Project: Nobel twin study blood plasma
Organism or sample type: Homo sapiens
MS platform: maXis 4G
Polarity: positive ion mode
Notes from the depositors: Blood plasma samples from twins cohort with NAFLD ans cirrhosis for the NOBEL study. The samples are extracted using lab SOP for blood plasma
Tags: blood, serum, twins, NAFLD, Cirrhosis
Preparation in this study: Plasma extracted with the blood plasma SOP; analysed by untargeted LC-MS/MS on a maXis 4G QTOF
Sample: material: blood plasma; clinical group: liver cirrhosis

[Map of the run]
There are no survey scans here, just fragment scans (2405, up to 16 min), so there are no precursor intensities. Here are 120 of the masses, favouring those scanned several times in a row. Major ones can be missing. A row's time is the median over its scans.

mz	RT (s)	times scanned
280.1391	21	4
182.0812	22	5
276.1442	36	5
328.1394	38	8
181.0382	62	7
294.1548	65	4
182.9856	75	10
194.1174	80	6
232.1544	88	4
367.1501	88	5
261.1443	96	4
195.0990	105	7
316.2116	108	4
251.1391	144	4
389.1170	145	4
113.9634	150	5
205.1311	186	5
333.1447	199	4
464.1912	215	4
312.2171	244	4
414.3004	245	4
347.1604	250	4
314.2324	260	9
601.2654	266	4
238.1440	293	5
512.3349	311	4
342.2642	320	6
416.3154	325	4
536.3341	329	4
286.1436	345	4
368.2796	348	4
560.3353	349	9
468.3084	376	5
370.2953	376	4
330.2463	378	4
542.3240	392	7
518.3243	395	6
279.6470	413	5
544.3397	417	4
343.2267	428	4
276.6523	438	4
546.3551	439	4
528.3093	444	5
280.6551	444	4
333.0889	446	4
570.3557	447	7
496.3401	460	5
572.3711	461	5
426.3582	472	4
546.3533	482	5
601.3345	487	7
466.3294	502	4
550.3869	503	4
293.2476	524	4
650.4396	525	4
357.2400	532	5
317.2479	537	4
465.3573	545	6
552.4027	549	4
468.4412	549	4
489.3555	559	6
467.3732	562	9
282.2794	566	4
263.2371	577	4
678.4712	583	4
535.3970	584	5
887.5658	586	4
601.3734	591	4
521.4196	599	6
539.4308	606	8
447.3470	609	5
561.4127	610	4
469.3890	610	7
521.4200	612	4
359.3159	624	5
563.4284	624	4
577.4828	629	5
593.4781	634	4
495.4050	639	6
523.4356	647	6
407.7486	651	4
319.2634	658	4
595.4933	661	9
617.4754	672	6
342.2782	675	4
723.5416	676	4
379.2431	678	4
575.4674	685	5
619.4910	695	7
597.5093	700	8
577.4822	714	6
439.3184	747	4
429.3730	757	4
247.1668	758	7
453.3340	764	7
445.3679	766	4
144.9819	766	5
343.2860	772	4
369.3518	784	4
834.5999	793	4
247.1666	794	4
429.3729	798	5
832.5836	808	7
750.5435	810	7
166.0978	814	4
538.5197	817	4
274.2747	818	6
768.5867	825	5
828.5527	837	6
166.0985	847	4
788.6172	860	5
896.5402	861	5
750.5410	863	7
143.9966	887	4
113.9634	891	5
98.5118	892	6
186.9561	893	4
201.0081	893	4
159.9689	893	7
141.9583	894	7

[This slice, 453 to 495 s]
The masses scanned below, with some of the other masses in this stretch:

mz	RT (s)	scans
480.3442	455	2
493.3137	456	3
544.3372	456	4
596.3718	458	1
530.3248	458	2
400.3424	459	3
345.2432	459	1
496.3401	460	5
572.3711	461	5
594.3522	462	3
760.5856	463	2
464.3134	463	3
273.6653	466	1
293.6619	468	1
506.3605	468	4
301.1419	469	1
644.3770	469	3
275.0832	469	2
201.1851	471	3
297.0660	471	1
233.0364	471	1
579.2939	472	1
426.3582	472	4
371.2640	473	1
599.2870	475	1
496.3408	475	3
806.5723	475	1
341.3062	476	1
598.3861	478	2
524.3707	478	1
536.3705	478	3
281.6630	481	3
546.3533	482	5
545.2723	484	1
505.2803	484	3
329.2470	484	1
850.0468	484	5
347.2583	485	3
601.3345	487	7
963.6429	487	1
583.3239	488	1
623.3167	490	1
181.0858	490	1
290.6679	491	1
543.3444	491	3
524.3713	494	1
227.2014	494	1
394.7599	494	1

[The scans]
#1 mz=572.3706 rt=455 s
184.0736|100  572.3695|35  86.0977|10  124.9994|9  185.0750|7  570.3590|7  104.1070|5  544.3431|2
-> Fragments are those of a lysophosphatidylcholine. Mass fits LPC 22:4, C30H54NO7P, as [M+H]+. The chain is known only by its carbons and double bonds.
Assigned peaks: 104.1070 C5H14NO+; 124.9994 C2H6O4P+; 184.0736 C5H15NO4P+; 572.3695 precursor

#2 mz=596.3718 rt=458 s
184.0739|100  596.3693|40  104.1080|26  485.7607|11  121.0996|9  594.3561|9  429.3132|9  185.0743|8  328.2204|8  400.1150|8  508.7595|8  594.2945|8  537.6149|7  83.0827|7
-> [M+H]+ of LPC 24:6, C32H54NO7P (rule-based lipid annotation).
Assigned peaks: 184.0739 C5H15NO4P+; 596.3693 precursor

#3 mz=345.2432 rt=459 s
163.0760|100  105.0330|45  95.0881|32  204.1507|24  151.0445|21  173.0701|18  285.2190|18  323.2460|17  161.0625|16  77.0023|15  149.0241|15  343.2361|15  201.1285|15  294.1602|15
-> Not annotated.

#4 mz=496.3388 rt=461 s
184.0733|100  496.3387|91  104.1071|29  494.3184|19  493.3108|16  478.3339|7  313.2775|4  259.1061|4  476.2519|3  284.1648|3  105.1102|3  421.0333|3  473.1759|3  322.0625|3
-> LPC 16:0, C24H50NO7P, [M+H]+; lysophosphatidylcholine by its class-specific fragments.
Assigned peaks: 104.1071 C5H14NO+; 184.0733 C5H15NO4P+; 496.3387 precursor

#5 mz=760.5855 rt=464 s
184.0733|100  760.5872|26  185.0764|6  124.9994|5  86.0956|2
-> C42H83NO8P+; most likely C42H82NO8P as [M+H]+. No structure assigned. Estimated probability 0.94. Likely class: Glycerophospholipids.
Assigned peaks: 124.9994 C2H6O4P+; 184.0733 C5H15NO4P+; 760.5872 precursor

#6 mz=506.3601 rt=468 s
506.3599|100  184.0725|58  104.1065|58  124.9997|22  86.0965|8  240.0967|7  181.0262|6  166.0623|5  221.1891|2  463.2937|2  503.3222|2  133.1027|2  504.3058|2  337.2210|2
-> Lipid LPC O-18:2 (C26H52NO6P, [M+H]+); chains and positions are not fixed. Estimated probability 0.92.
Assigned peaks: 86.0965 C5H12N+; 104.1065 C5H14NO+; 124.9997 C2H6O4P+; 166.0623 C5H13NO3P+; 181.0262 C5H10O5P+; 184.0725 C5H15NO4P+; 221.1891 C15H25O+; 506.3599 precursor

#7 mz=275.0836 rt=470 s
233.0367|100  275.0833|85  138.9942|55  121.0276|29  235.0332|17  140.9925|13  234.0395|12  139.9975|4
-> [M+H]+ of C16H15ClO2; a weak lead is (4-chlorophenyl)-(4-propan-2-yloxyphenyl)methanone, CC(C)Oc1ccc(C(=O)c2ccc(Cl)cc2)cc1 or something close to it. Estimated probability 0.52. Likely class: Benzene and substituted derivatives.
Possible structures for C16H15ClO2 [M+H]+ (probability): (4-chlorophenyl)-(4-propan-2-yloxyphenyl)methanone, CC(C)Oc1ccc(C(=O)c2ccc(Cl)cc2)cc1 33%; (3-chlorophenyl)-(4-propan-2-yloxyphenyl)methanone, CC(C)Oc1ccc(C(=O)c2cccc(Cl)c2)cc1 15%; (2-chlorophenyl)-(4-propan-2-yloxyphenyl)methanone, CC(C)Oc1ccc(C(=O)c2ccccc2Cl)cc1 12%; something else 40%
Assigned peaks: 121.0276 C7H5O2+ (loss of C9H11Cl); 138.9942 C7H4ClO+ (loss of C9H12O); 233.0367 C13H10ClO2+ (loss of C3H6); 275.0833 precursor

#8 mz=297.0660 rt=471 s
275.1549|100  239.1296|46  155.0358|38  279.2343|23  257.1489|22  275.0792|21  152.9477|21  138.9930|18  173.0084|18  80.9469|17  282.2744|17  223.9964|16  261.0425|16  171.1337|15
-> Appears at about the same time as scan 7, and together they fit one molecule, C16H15ClO2, as [M+H]+ there and [M+Na]+ here. That would make the ion C16H15ClNaO2+.

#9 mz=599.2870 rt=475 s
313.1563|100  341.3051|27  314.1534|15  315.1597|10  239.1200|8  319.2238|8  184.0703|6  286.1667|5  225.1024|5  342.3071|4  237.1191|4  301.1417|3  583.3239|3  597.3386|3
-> C34H39N4O6+; most likely C34H38N4O6 as [M+H]+. No structure assigned. Estimated probability 0.92. Likely class: Tetrapyrroles and derivatives.
Possible structures for C34H38N4O6 [M+H]+ (probability): C=CC1=C(C)C(=Cc2[nH]c(Cc3[nH]c(C=C4NC(=O)C(C)=C4C=C)c(C)c3CCC(=O)O)c(CCC(=O)OC)c2C)NC1=O 17%; C=CC1=C(C)C(=O)NC1=Cc1[nH]c(C(C)c2[nH]c(C=C3NC(=O)C(C)=C3C=C)c(C)c2CCC(=O)O)c(CCC(=O)O)c1C 10%; C=CC1=C(C)C(=Cc2[nH]c(Cc3[nH]c(C=C4NC(=O)C(C)=C4C=C)c(C)c3CCC(=O)OC)c(CCC(=O)O)c2C)NC1=O 8%; C=CC1=C(C)C(=O)NC1=Cc1[nH]c(Cc2[nH]c(C=C3NC(=O)C(C)=C3C=C)c(C)c2CCC(=O)OC)c(CCC(=O)O)c1C 5%; something else 60%
Assigned peaks: 225.1024 C14H13N2O+; 313.1563 C21H19N3+•; 314.1534 C22H20NO+

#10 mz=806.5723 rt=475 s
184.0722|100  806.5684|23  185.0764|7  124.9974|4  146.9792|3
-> C46H81NO8P+; most likely C46H80NO8P as [M+H]+. No structure assigned. Estimated probability 0.89. Likely class: Glycerophospholipids. This scan alone may not settle the call.
Assigned peaks: 184.0722 C5H15NO4P+; 806.5684 precursor

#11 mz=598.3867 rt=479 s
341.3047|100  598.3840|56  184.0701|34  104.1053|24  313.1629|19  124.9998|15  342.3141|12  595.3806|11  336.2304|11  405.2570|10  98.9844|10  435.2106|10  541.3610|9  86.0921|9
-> Best ion formula, uncertain: C32H57NO7P+. Estimated probability 0.80. Likely class: Glycerophospholipids.
Assigned peaks: 98.9844 H4O4P+; 124.9998 C2H6O4P+; 336.2304 C16H35NO4P+; 341.3047 C21H41O3+; 342.3141 C24H40N+; 598.3840 precursor

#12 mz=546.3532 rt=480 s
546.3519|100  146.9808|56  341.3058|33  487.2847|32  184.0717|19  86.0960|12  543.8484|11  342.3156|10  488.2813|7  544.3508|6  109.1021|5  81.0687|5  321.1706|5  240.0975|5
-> Tentatively the lipid LPC 18:0 (C26H54NO7P, [M+Na]+). Estimated probability 0.68.
Assigned peaks: 86.0960 C5H12N+; 146.9808 C2H5NaO4P+; 342.3156 C24H40N+; 546.3519 precursor

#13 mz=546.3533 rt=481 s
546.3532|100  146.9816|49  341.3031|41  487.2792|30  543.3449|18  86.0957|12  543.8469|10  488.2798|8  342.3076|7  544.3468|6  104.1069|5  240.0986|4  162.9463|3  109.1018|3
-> Likely the lipid LPC 18:0 (C26H54NO7P, [M+Na]+). Estimated probability 0.76.
Assigned peaks: 86.0957 C5H12N+; 104.1069 C5H14NO+; 109.1018 C8H13+; 146.9816 C2H5NaO4P+; 487.2792 C23H45NaO7P+ (loss of C3H9N); 546.3532 precursor

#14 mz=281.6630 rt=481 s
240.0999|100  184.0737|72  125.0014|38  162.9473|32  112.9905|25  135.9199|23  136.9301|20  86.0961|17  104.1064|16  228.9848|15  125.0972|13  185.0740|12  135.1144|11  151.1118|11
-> No confident match or formula.

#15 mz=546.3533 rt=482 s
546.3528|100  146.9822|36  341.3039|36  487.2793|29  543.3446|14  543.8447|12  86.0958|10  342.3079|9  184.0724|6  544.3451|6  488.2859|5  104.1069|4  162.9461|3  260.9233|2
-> Likely the lipid LPC 18:0 (C26H54NO7P, [M+Na]+). Estimated probability 0.76.
Assigned peaks: 86.0958 C5H12N+; 104.1069 C5H14NO+; 146.9822 C2H5NaO4P+; 341.3039 C21H41O3+; 487.2793 C23H45NaO7P+ (loss of C3H9N); 546.3528 precursor

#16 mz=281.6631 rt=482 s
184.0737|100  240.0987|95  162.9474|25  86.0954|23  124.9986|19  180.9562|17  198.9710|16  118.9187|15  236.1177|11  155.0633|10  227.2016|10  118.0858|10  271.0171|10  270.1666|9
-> No annotation.

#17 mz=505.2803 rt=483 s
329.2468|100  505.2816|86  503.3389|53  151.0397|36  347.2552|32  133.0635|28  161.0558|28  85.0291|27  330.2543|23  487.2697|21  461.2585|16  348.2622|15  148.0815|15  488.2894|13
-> Best ion formula, uncertain: C28H41O8+.

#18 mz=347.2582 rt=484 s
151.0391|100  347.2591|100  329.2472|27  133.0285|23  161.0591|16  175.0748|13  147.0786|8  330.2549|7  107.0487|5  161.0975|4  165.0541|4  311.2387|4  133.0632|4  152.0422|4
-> The ion is C22H35O3+. Estimated probability 1.00. Likely class: Benzene and substituted derivatives. May be an in-source fragment.
Assigned peaks: 107.0487 C7H7O+; 133.0285 C8H5O2+; 151.0391 C8H7O3+ (loss of C14H28); 161.0591 C10H9O2+ (loss of C12H26O); 165.0541 C9H9O3+ (loss of C13H26); 175.0748 C11H11O2+ (loss of C11H24O); 329.2472 C22H33O2+ (loss of H2O); 347.2591 precursor

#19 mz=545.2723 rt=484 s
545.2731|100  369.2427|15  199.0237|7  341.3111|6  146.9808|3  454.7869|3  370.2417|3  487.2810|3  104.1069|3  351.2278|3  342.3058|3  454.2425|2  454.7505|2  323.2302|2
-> Fragments with one fitting formula: 104.1069 C5H14NO+.

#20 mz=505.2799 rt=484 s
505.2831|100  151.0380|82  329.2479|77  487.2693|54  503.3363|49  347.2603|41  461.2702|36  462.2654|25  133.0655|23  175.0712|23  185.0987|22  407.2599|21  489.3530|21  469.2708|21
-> Precursor loses H2O to 487.2693, C6H8O6 to 329.2479.

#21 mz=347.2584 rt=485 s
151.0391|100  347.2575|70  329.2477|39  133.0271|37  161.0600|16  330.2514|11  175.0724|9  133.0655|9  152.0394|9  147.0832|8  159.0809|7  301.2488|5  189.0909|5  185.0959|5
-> [M+H]+ of C22H34O3; a weak lead is Ginkgolic acid, CCCCCCC=CCCCCCCCc1cccc(O)c1C(=O)O or something close to it. This scan alone may not settle the call. Estimated probability 0.60.
Possible structures for C22H34O3 [M+H]+ (probability): Ginkgolic acid, CCCCCCC=CCCCCCCCc1cccc(O)c1C(=O)O 13%; CCCCCC=CCCCCCCCCc1cccc(O)c1C(=O)O (in silico) 3%; something else 84%
Assigned peaks: 133.0655 C9H9O+; 151.0391 C8H7O3+ (loss of C14H28); 159.0809 C11H11O+ (loss of C11H24O2); 161.0600 C10H9O2+ (loss of C12H26O); 185.0959 C13H13O+; 189.0909 C12H13O2+ (loss of C10H22O); 329.2477 C22H33O2+ (loss of H2O); 347.2575 precursor

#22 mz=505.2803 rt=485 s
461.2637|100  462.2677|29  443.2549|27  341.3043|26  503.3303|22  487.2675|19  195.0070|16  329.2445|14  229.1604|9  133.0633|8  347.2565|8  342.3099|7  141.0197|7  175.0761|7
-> Best ion formula, uncertain: C28H41O8+. This scan alone may not settle the call.

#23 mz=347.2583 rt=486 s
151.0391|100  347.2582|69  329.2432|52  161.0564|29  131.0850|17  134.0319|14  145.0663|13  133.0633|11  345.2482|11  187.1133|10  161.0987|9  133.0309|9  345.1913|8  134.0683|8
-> The ion is C22H35O3+. May be an in-source fragment.

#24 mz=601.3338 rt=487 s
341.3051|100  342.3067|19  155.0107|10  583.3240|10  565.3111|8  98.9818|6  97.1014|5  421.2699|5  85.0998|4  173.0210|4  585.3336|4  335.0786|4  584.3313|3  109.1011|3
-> Likely the lipid LPI 18:0 (C27H53O12P, [M+H]+). Estimated probability 0.76.
Assigned peaks: 97.1014 C7H13+; 155.0107 C3H8O5P+; 173.0210 C3H10O6P+; 341.3051 C21H41O3+; 421.2699 C21H42O6P+ (loss of C6H12O6); 565.3111 C27H50O10P+ (loss of 2 H2O); 583.3240 C27H52O11P+ (loss of H2O)

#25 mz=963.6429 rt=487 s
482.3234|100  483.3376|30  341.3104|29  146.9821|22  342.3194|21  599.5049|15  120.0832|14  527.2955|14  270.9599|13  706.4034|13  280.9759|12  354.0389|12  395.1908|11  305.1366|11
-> The ion is C46H97N2O14P2+. This scan alone may not settle the call. Estimated probability 0.92.
Assigned peaks: 270.9599 C4H4N2O10P+; 280.9759 C11H7O5P2+; 482.3234 C23H49NO7P+; 706.4034 C31H66NO12P2+

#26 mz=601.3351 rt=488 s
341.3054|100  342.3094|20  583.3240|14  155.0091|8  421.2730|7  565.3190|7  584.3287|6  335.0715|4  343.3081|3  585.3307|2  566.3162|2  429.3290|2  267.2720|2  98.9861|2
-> Likely the lipid LPI 18:0 (C27H53O12P, [M+H]+). Estimated probability 0.79.
Assigned peaks: 341.3054 C21H41O3+; 583.3240 C27H52O11P+ (loss of H2O)

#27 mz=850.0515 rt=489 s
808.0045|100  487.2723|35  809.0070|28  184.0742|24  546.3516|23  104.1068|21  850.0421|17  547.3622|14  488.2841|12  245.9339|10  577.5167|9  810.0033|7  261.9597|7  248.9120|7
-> Precursor loses C3H6 to 808.0045. Fragments with one fitting formula: 104.1068 C5H14NO+.

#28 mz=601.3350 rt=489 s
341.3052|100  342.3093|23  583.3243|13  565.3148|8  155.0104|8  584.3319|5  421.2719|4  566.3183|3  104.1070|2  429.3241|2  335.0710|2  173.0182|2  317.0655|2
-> Likely the lipid LPI 18:0 (C27H53O12P, [M+H]+). Estimated probability 0.79.
Assigned peaks: 155.0104 C3H8O5P+; 341.3052 C21H41O3+; 565.3148 C27H50O10P+ (loss of 2 H2O); 583.3243 C27H52O11P+ (loss of H2O)

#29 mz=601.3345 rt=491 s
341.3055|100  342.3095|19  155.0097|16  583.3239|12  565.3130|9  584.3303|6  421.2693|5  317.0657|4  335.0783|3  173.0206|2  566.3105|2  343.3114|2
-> Likely the lipid LPI 18:0 (C27H53O12P, [M+H]+). Estimated probability 0.79.
Assigned peaks: 155.0097 C3H8O5P+; 341.3055 C21H41O3+; 421.2693 C21H42O6P+ (loss of C6H12O6); 565.3130 C27H50O10P+ (loss of 2 H2O); 583.3239 C27H52O11P+ (loss of H2O)

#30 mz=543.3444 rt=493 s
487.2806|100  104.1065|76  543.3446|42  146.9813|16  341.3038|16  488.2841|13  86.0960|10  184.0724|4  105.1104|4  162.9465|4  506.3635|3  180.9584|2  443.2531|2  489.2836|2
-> Precursor loses C4H8 to 487.2806. Fragments with one fitting formula: 104.1065 C5H14NO+, 86.0960 C5H12N+.

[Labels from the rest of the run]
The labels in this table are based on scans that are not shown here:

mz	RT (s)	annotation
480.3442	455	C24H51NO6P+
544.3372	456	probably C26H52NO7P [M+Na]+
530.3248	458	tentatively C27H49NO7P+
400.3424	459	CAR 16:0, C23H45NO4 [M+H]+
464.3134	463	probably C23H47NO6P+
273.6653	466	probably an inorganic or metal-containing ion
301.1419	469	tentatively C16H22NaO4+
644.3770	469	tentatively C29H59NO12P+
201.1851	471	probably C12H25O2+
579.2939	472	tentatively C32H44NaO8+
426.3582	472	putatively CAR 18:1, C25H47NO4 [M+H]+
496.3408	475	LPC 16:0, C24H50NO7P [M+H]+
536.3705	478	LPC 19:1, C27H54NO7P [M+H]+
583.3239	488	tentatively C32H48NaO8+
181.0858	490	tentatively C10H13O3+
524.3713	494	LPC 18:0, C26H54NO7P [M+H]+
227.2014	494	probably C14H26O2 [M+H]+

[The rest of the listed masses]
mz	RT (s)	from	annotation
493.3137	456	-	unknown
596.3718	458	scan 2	LPC 24:6, C32H54NO7P [M+H]+
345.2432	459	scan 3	unknown
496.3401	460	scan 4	LPC 16:0, C24H50NO7P [M+H]+
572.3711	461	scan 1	LPC 22:4, C30H54NO7P [M+H]+
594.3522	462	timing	probably [M+Na]+ of the molecule that gives 572.3711 (LPC 22:4)
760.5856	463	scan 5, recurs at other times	probably C42H82NO8P [M+H]+ (perhaps background, or a peak's tail)
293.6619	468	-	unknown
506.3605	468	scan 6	LPC O-18:2, C26H52NO6P [M+H]+
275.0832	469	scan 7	tentatively (4-chlorophenyl)-(4-propan-2-yloxyphenyl)methanone or an isomer, C16H15ClO2 [M+H]+
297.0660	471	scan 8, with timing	probably [M+Na]+ of the molecule that gives 275.0832 (C16H15ClO2)
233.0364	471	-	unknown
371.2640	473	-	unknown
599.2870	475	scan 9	probably C34H38N4O6 [M+H]+
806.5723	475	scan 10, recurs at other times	probably C46H80NO8P [M+H]+ (perhaps background, or a peak's tail)
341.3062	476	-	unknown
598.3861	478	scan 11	tentatively C32H57NO7P+
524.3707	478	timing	probably [M+H]+ of the molecule that gives 546.3533 (likely LPC 18:0)
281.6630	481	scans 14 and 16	unknown
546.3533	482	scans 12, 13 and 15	likely LPC 18:0, C26H54NO7P [M+Na]+
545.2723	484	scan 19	unknown
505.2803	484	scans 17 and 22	tentatively C28H41O8+
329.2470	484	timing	probably [M+H-H2O]+ of the molecule that gives 347.2583 (tentatively Ginkgolic acid or an isomer)
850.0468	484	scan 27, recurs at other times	unknown (perhaps background, or a peak's tail)
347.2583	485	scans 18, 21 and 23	tentatively Ginkgolic acid or an isomer, C22H34O3 [M+H]+
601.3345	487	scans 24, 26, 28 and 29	likely LPI 18:0, C27H53O12P [M+H]+
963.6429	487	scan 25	probably C46H97N2O14P2+
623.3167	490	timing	probably [M+Na]+ of the molecule that gives 601.3345 (likely LPI 18:0)
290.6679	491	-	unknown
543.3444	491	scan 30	unknown
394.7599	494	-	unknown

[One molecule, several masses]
- At 461 s, 2 masses probably come from one molecule, LPC 22:4 (C30H54NO7P): 572.3711 [M+H]+ and 594.3522 [M+Na]+.
- At 469 s, 2 masses probably come from one molecule, tentatively (4-chlorophenyl)-(4-propan-2-yloxyphenyl)methanone or an isomer (C16H15ClO2): 275.0832 [M+H]+ and 297.0660 [M+Na]+.
- At 482 s, 2 masses probably come from one molecule, likely LPC 18:0 (C26H54NO7P): 546.3533 [M+Na]+ and 524.3707 [M+H]+.
- At 485 s, 2 masses probably come from one molecule, tentatively Ginkgolic acid or an isomer (C22H34O3): 347.2583 [M+H]+ and 329.2470 [M+H-H2O]+.
- At 487 s, 2 masses probably come from one molecule, likely LPI 18:0 (C27H53O12P): 601.3345 [M+H]+ and 623.3167 [M+Na]+.